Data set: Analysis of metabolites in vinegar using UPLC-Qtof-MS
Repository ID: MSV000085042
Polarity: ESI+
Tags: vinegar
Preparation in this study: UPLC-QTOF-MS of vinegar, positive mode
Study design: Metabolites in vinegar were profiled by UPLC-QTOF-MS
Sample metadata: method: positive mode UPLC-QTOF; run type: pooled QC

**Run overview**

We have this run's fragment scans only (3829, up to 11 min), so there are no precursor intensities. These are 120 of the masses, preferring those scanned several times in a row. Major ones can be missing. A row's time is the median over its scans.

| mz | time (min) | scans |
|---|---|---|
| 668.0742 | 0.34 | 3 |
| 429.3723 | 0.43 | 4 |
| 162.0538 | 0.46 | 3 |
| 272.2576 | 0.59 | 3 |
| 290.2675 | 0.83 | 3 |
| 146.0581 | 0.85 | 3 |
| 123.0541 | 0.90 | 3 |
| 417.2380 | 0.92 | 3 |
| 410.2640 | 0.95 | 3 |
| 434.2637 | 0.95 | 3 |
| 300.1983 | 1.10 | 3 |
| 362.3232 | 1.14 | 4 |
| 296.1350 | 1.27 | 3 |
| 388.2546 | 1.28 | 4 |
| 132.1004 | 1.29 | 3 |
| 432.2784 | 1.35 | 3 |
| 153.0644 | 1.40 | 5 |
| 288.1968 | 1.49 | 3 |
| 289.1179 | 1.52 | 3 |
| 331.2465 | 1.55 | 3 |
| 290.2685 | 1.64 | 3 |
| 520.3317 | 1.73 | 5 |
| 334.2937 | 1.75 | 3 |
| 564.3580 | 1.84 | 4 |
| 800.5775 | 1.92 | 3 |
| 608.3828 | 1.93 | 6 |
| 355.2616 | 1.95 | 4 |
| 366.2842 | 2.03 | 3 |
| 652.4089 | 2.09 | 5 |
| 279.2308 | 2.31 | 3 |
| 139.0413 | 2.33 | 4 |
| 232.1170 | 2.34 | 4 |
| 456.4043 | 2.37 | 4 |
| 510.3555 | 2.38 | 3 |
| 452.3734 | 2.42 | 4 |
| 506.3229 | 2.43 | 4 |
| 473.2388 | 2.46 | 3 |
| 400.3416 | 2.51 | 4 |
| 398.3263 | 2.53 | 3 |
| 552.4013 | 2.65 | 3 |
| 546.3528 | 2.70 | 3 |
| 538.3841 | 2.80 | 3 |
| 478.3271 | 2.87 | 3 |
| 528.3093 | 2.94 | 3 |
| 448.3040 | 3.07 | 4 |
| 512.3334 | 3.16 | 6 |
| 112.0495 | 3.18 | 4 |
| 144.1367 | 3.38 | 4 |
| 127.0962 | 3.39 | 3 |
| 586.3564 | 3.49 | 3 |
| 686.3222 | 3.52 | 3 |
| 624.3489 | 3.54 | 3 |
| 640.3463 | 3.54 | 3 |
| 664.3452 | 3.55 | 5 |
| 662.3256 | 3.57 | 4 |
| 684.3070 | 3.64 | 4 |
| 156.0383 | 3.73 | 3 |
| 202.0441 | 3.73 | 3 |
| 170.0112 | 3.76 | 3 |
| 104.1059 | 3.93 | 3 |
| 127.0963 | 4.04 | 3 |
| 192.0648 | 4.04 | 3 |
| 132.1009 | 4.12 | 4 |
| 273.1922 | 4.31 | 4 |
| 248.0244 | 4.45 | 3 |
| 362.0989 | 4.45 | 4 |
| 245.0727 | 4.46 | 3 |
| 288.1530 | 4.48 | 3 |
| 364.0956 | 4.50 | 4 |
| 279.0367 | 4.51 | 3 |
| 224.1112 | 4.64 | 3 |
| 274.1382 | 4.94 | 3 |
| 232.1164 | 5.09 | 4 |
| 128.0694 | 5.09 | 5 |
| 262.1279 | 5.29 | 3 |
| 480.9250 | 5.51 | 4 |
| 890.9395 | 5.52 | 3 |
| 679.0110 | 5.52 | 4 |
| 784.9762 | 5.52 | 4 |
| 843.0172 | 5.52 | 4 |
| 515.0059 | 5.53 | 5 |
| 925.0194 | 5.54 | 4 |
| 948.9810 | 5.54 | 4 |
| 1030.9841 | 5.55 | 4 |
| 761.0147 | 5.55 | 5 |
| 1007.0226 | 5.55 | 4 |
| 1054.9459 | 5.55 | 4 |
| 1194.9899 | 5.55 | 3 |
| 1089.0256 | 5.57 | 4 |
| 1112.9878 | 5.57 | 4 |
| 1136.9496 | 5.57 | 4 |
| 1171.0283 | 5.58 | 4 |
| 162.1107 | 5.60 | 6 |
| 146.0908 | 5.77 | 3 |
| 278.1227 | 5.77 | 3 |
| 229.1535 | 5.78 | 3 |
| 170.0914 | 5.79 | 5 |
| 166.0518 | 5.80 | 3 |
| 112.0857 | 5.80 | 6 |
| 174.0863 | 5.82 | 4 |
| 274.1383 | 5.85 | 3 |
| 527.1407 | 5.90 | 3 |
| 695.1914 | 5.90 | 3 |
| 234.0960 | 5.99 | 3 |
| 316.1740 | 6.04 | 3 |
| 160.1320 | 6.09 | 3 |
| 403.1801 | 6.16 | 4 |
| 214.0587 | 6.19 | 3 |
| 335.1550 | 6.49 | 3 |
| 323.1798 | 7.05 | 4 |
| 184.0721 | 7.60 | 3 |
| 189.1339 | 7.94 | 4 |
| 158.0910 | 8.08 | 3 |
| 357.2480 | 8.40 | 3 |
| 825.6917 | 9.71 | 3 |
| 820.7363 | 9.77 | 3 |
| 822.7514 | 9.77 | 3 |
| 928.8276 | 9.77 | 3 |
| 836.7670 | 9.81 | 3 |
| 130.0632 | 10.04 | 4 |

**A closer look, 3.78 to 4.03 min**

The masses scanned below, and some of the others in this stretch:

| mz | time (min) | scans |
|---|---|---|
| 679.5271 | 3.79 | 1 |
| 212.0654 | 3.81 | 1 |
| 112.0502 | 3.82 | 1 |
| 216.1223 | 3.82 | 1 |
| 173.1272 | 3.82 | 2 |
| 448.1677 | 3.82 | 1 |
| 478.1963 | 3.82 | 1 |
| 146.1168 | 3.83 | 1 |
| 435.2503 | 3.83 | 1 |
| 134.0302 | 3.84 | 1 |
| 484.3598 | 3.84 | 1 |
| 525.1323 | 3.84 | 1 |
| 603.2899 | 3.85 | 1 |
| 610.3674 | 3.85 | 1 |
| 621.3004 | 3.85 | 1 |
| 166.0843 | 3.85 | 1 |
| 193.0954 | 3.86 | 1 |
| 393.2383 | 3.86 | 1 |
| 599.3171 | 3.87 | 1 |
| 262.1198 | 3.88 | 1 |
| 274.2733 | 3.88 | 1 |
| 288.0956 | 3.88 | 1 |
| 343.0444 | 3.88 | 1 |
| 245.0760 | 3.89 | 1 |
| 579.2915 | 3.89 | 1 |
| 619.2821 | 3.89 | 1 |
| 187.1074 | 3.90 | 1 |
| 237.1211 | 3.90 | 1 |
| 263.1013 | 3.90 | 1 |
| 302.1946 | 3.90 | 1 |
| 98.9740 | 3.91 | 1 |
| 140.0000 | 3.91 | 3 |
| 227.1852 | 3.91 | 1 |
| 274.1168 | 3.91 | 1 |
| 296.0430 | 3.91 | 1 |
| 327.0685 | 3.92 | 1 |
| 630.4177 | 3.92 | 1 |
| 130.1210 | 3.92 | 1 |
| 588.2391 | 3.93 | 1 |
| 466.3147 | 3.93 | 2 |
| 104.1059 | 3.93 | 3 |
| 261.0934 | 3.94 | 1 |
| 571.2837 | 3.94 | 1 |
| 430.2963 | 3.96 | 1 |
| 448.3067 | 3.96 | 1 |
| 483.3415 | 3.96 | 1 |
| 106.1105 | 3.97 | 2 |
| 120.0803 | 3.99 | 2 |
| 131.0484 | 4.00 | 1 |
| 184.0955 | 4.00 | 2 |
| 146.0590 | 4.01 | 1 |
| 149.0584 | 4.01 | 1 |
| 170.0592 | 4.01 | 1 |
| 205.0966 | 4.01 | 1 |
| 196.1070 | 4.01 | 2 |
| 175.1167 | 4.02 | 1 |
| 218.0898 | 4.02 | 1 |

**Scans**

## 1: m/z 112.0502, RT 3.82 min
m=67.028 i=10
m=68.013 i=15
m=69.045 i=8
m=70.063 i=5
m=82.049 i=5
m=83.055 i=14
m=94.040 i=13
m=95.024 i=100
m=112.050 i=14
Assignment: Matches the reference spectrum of Cytosine. Formula C4H5N3O, ion [M+H]+, structure Nc1ccnc(=O)[nH]1. Compound class: Organoheterocyclic compounds > Diazines.
Assigned peaks:
  112.050 = C4H6N3O+ (precursor)
  95.024 = C4H3N2O+ (NH3 lost)
  94.040 = C4H4N3+ (H2O lost)
  69.045 = C3H5N2+ (HNCO lost)
  68.013 = C3H2NO+ (CH4N2 lost)
  67.028 = C3H3N2+ (CH3NO lost)

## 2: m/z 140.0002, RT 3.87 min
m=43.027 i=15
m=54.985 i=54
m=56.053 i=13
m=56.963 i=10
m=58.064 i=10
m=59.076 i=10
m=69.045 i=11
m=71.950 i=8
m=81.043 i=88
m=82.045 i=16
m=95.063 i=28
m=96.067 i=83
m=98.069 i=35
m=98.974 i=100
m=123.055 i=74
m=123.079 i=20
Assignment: Unknown.

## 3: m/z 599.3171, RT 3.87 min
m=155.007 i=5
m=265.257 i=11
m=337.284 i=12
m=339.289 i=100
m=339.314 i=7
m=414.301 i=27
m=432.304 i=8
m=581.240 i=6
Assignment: Probably LPI 18:1, C27H51O12P, as [M+H]+. Estimated probability 0.80.
Assigned peaks:
  339.289 = C21H39O3+

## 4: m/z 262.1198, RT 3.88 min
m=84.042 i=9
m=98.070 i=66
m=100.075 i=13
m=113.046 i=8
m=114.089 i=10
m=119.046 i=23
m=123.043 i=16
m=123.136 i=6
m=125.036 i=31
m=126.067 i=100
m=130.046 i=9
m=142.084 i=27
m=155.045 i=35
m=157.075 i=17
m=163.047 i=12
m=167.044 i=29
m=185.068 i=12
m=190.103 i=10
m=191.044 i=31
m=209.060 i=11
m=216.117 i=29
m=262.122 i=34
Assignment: Tentative formulas, best first: C13H16N3O3+, score 0.29; C10H20N3O3S+, score 0.19.

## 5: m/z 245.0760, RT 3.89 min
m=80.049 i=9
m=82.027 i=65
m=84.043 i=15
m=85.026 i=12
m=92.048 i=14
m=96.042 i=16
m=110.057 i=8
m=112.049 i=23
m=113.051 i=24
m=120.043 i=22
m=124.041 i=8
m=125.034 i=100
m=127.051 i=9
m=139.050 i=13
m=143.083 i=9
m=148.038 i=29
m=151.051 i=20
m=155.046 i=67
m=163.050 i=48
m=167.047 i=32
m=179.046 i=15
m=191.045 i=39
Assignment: Comes out with scan 1, and the two masses fit one molecule, C4H5N3O, as [M+H]+ there and [2M+Na]+ here. Going by this scan only: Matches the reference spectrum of Pseudouridine. Formula C9H12N2O6, ion [M+H]+, structure O=c1[nH]cc(C2OC(CO)C(O)C2O)c(=O)[nH]1. (Nucleosides, nucleotides, and analogues > Nucleoside and nucleotide analogues).
Assigned peaks:
  191.045 = C9H7N2O3+ (3 H2O lost)
  179.046 = C8H7N2O3+
  163.050 = C8H7N2O2+
  155.046 = C6H7N2O3+ (C3H6O3 lost)
  151.051 = C7H7N2O2+ (C2H6O4 lost)
  148.038 = C8H6NO2+
  139.050 = C6H7N2O2+ (C3H6O4 lost)
  125.034 = C5H5N2O2+ (C4H8O4 lost)
  120.043 = C7H6NO+ (C2H7NO5 lost)
  96.042 = C5H6NO+ (C4H7NO5 lost)
  92.048 = C6H6N+ (C3H7NO6 lost)
  84.043 = C4H6NO+ (C5H7NO5 lost)
  82.027 = C4H4NO+ (C5H9NO5 lost)
  80.049 = C5H6N+ (C4H7NO6 lost)

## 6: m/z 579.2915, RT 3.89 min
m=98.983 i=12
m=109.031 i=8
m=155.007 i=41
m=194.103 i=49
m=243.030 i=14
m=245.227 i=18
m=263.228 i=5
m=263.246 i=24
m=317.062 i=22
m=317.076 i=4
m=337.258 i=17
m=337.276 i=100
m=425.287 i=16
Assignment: Probably LPI 18:2, C27H49O12P, as [M+H-H2O]+. Estimated probability 0.71.
Assigned peaks:
  425.287 = C24H41O6+ (C3H7O5P lost)
  337.276 = C21H37O3+
  337.258 = C17H37O6+
  245.227 = C18H29+
  243.030 = C13H7O5+
  98.983 = H4O4P+

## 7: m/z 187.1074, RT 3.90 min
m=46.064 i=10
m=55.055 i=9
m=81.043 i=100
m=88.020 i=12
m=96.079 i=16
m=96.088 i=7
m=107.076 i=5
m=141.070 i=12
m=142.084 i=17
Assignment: Tentative formulas, best first: C8H15N2O3+, score 0.67. Top candidate: [M+H]+ of C8H14N2O3. If C8H15N2O3+: assigned product ions: 142.084 C7H12NO2+, 96.079 C6H10N+, 81.043 C4H5N2+, 55.055 C4H7+, 46.064 C2H8N+.

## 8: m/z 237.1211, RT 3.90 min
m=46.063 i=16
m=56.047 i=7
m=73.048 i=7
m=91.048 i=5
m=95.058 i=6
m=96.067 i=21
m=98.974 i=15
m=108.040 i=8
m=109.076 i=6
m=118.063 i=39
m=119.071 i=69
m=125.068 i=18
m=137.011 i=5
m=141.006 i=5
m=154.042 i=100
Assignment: Tentative formulas, best first: C12H17N2O3+, score 0.74. Top candidate: [M+H]+ of C12H16N2O3. If C12H17N2O3+: assigned ions: 119.071 C5H11O3+, 109.076 C6H9N2+, 95.058 C5H7N2+, 56.047 C3H6N+, 46.063 C2H8N+.

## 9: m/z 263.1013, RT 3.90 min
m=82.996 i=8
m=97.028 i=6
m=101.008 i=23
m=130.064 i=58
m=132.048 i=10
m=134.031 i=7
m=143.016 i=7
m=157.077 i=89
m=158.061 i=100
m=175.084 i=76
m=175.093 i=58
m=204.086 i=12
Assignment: Ion C13H15N2O4+, likely [M+H]+ of C13H14N2O4; structure open. Estimated probability 0.89.
Assigned peaks:
  158.061 = C10H8NO+ (C3H7NO3 lost)
  157.077 = C10H9N2+ (C3H6O4 lost)
  130.064 = C9H8N+ (C4H7NO4 lost)
  97.028 = C5H5O2+ (C8H10N2O2 lost)
Chance of each structure for C13H14N2O4 [M+H]+:
  0.06 2-acetamido-3-(2-oxo-1,3-dihydroindol-3-yl)propanoic acid, CC(=O)NC(CC1C(=O)Nc2ccccc21)C(=O)O
  0.04 CC(=O)N1C(C(=O)O)CC2(O)c3ccccc3NC12
  0.90 not listed

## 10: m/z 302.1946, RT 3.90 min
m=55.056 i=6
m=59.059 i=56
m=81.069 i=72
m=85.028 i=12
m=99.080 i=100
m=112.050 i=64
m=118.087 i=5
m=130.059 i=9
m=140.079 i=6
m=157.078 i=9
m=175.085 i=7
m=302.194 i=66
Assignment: Low-mass fragments fit 118.087 C5H12NO2+, 59.059 C2H7N2+.

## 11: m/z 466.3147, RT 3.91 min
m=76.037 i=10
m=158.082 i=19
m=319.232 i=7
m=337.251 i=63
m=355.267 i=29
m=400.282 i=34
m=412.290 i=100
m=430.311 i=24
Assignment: The ion is C26H44NO6+. Estimated probability 1.00. Likely class: Steroids and steroid derivatives.
Assigned peaks:
  400.282 = C25H38NO3+
  337.251 = C24H33O+
  158.082 = C7H12NO3+

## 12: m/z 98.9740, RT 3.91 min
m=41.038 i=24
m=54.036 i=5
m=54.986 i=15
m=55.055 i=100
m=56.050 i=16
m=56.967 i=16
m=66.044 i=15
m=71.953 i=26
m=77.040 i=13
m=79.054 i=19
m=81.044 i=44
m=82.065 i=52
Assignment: No confident match or formula.

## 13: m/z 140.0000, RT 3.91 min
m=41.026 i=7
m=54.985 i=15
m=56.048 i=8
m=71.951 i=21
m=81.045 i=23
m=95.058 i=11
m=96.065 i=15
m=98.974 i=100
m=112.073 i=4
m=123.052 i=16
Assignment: Tentative formulas, best first: C5H3ClN3+, score 0.17.

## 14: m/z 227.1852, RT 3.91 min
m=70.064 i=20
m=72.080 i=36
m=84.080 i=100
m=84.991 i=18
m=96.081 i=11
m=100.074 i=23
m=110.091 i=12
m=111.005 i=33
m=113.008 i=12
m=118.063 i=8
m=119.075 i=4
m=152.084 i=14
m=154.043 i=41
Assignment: Low-mass fragments fit 96.081 C6H10N+, 84.080 C5H10N+, 72.080 C4H10N+, 70.064 C4H8N+.

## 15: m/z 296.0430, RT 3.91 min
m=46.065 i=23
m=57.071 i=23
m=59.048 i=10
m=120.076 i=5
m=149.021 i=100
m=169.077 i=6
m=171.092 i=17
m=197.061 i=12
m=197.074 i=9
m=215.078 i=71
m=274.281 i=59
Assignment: Low-mass fragments fit 59.048 C3H7O+, 57.071 C4H9+, 46.065 C2H8N+.

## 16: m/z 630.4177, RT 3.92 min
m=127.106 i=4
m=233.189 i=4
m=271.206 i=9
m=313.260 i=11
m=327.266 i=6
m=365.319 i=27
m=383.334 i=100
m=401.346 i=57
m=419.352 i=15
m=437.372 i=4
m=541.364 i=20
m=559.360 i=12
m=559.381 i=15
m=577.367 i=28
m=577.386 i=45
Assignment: Tentative composition C33H60NO10+. Estimated probability 0.89. Likely class: Steroids and steroid derivatives.
Assigned peaks:
  577.386 = C30H57O10+ (C3H3N lost)
  577.367 = C33H53O8+ (2 H2O + NH3 lost)
  559.381 = C30H55O9+ (C3H5NO lost)
  559.360 = C33H51O7+
  437.372 = C31H49O+
  419.352 = C27H47O3+
  327.266 = C23H35O+
  271.206 = C19H27O+
  233.189 = C16H25O+

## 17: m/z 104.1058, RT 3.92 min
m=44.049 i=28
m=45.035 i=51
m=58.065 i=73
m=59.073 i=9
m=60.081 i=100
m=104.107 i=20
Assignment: [M]+ of Choline (C5H14NO); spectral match. C[N+](C)(C)CCO. Class: Organonitrogen compounds.
Assigned peaks:
  104.107 = C5H14NO+ (precursor)
  60.081 = C3H10N+ protonated trimethylamine
  58.065 = C3H8N+ dimethyliminium
  45.035 = C2H5O+ (C3H9N lost)
  44.049 = C2H6N+ (C3H8O lost)

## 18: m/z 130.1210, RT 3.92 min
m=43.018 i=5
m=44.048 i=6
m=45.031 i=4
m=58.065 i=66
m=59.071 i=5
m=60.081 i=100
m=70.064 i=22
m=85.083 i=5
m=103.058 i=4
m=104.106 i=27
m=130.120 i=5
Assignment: The ion is C7H16NO+. Estimated probability 1.00. Likely class: Organonitrogen compounds.
Assigned peaks:
  130.120 = C7H16NO+ (precursor)
  104.106 = C5H14NO+ (C2H2 lost)
  70.064 = C4H8N+ (C3H8O lost)
  60.081 = C3H10N+ (C4H6O lost)
  58.065 = C3H8N+ (C4H8O lost)
  45.031 = C2H5O+ (C5H11N lost)
  44.048 = C2H6N+ (C5H10O lost)
  43.018 = C2H3O+ (C5H13N lost)

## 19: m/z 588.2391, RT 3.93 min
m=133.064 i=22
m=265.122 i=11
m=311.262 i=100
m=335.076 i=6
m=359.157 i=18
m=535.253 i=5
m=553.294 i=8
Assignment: Tentative formulas, best first: C28H39NNaO11+, score 0.11.

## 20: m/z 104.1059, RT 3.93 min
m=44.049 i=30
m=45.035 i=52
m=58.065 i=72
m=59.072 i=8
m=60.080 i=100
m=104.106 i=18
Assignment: [M]+, C5H14NO, C[N+](C)(C)CCO, Choline [level 2]. Compound class: Organic nitrogen compounds > Organonitrogen compounds.
Assigned peaks:
  104.106 = C5H14NO+ (precursor)
  60.080 = C3H10N+ protonated trimethylamine
  58.065 = C3H8N+ dimethyliminium
  45.035 = C2H5O+ (C3H9N lost)
  44.049 = C2H6N+ (C3H8O lost)

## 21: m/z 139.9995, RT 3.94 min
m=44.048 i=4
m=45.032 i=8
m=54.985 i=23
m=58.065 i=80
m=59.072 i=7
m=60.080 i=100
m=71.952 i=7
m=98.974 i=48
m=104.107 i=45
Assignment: Low-mass fragments fit 45.032 C2H5O+.

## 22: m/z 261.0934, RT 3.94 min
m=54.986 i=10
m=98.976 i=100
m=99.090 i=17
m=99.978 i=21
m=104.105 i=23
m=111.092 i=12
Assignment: Low-mass fragments fit 111.092 C6H11N2+, 99.090 C5H11N2+.

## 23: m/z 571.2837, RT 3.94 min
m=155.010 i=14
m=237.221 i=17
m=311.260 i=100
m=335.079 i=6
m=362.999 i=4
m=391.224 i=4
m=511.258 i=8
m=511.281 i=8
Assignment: A weak lead: LPI 16:1, C25H47O12P, [M+H]+. Estimated probability 0.61.
Assigned peaks:
  391.224 = C19H36O6P+ (C6H12O6 lost)
  311.260 = C19H35O3+
  237.221 = C16H29O+
  155.010 = C3H8O5P+

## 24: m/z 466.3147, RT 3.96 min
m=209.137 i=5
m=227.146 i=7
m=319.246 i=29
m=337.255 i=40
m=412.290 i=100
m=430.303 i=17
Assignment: The ion is C26H44NO6+.

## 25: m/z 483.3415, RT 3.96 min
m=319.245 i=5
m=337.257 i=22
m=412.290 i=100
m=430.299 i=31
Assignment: Tentatively glycocholic acid, CC(CCC(=O)NCC(=O)O)C1CCC2C3C(O)CC4CC(O)CCC4(C)C3CC(O)C12C (C26H43NO6, [M+NH4]+). Estimated probability 0.59. Likely class: Steroids and steroid derivatives.
Assigned peaks:
  337.257 = C17H37O6+ (C9H10N2 lost)
  319.245 = C17H35O5+ (C9H12N2O lost)
Chance of each structure for C26H43NO6 [M+NH4]+:
  0.59 glycocholic acid, CC(CCC(=O)NCC(=O)O)C1CCC2C3C(O)CC4CC(O)CCC4(C)C3CC(O)C12C
  0.41 not listed

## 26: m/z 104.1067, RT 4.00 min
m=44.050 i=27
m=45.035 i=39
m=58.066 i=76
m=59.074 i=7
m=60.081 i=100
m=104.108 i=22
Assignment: Level 2: Choline | C5H14NO | [M]+ | C[N+](C)(C)CCO. Belongs to Organonitrogen compounds.
Assigned peaks:
  104.108 = C5H14NO+ (precursor)
  60.081 = C3H10N+ protonated trimethylamine
  58.066 = C3H8N+ dimethyliminium
  44.050 = C2H6N+ (C3H8O lost)

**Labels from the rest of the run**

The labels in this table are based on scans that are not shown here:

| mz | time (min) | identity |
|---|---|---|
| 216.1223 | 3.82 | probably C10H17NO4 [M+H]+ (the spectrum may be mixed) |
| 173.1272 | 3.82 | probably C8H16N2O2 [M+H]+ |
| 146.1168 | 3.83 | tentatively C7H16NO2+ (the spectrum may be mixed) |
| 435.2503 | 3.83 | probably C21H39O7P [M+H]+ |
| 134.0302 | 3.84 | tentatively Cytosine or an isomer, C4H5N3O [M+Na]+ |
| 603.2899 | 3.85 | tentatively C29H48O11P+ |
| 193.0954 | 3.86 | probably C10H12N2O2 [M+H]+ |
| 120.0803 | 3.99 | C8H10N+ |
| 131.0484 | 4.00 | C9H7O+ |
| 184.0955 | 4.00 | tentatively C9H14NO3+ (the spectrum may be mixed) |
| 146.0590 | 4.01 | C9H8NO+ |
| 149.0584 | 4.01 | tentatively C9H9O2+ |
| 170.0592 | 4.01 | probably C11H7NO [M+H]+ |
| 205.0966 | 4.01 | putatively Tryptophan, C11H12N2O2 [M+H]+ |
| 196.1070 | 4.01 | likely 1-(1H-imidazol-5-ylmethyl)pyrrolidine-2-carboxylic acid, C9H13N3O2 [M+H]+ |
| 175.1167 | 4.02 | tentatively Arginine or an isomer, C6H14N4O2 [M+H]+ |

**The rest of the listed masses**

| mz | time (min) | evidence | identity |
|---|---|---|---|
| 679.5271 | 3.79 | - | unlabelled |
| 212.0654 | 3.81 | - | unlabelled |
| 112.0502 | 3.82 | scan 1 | putatively Cytosine, C4H5N3O [M+H]+ |
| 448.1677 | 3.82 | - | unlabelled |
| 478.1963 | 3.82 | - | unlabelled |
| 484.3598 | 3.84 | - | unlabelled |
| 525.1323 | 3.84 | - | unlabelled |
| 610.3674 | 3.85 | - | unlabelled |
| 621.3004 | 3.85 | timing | probably [M+Na]+ of the molecule that gives 599.3171 (likely LPI 18:1) |
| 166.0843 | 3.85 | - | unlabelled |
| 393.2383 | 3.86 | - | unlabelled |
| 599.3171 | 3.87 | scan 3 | likely LPI 18:1, C27H51O12P [M+H]+ |
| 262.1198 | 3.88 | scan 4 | unlabelled |
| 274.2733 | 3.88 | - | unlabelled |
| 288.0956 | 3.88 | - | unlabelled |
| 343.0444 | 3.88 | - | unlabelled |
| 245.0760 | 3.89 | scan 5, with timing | putatively Pseudouridine, C9H12N2O6 [M+H]+, though it may just be [2M+Na]+ of the molecule that gives 112.0502 (putatively Cytosine) |
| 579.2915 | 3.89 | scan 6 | likely LPI 18:2, C27H49O12P [M+H-H2O]+ |
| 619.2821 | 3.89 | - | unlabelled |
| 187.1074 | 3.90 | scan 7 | unlabelled |
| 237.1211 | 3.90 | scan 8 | unlabelled |
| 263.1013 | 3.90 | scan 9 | probably C13H14N2O4 [M+H]+ |
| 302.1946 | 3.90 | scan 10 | unlabelled |
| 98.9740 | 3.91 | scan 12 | unlabelled |
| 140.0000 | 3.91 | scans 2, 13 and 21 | unlabelled |
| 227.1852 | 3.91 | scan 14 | unlabelled |
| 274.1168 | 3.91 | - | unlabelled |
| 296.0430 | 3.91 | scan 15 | unlabelled |
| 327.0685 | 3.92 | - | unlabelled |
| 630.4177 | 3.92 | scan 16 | tentatively C33H60NO10+ |
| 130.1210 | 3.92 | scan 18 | C7H16NO+ |
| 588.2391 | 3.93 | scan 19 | unlabelled |
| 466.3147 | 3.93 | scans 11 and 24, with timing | probably [M+H]+ of the molecule that gives 483.3415 (tentatively glycocholic acid) |
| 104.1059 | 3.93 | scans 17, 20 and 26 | putatively Choline, C5H14NO [M]+ |
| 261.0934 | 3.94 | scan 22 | unlabelled |
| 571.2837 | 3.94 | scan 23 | tentatively LPI 16:1, C25H47O12P [M+H]+ |
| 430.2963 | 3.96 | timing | probably [M+H-2H2O]+ of the molecule that gives 483.3415 (tentatively glycocholic acid) |
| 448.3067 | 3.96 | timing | probably [M+H-H2O]+ of the molecule that gives 483.3415 (tentatively glycocholic acid) |
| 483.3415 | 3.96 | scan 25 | tentatively glycocholic acid, C26H43NO6 [M+NH4]+ |
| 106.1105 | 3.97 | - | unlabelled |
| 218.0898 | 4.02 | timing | probably [M+Na]+ of the molecule that gives 196.1070 (C9H13N3O2) |

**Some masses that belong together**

- At 3.87 min, 2 masses probably come from one molecule, likely LPI 18:1 (C27H51O12P): 599.3171 [M+H]+ and 621.3004 [M+Na]+.
- At 3.96 min, 4 masses probably come from one molecule, tentatively glycocholic acid (C26H43NO6): 483.3415 [M+NH4]+, 466.3147 [M+H]+, 448.3067 [M+H-H2O]+ and 430.2963 [M+H-2H2O]+.
- At 4.01 min, 2 masses probably come from one molecule, likely 1-(1H-imidazol-5-ylmethyl)pyrrolidine-2-carboxylic acid (C9H13N3O2): 196.1070 [M+H]+ and 218.0898 [M+Na]+.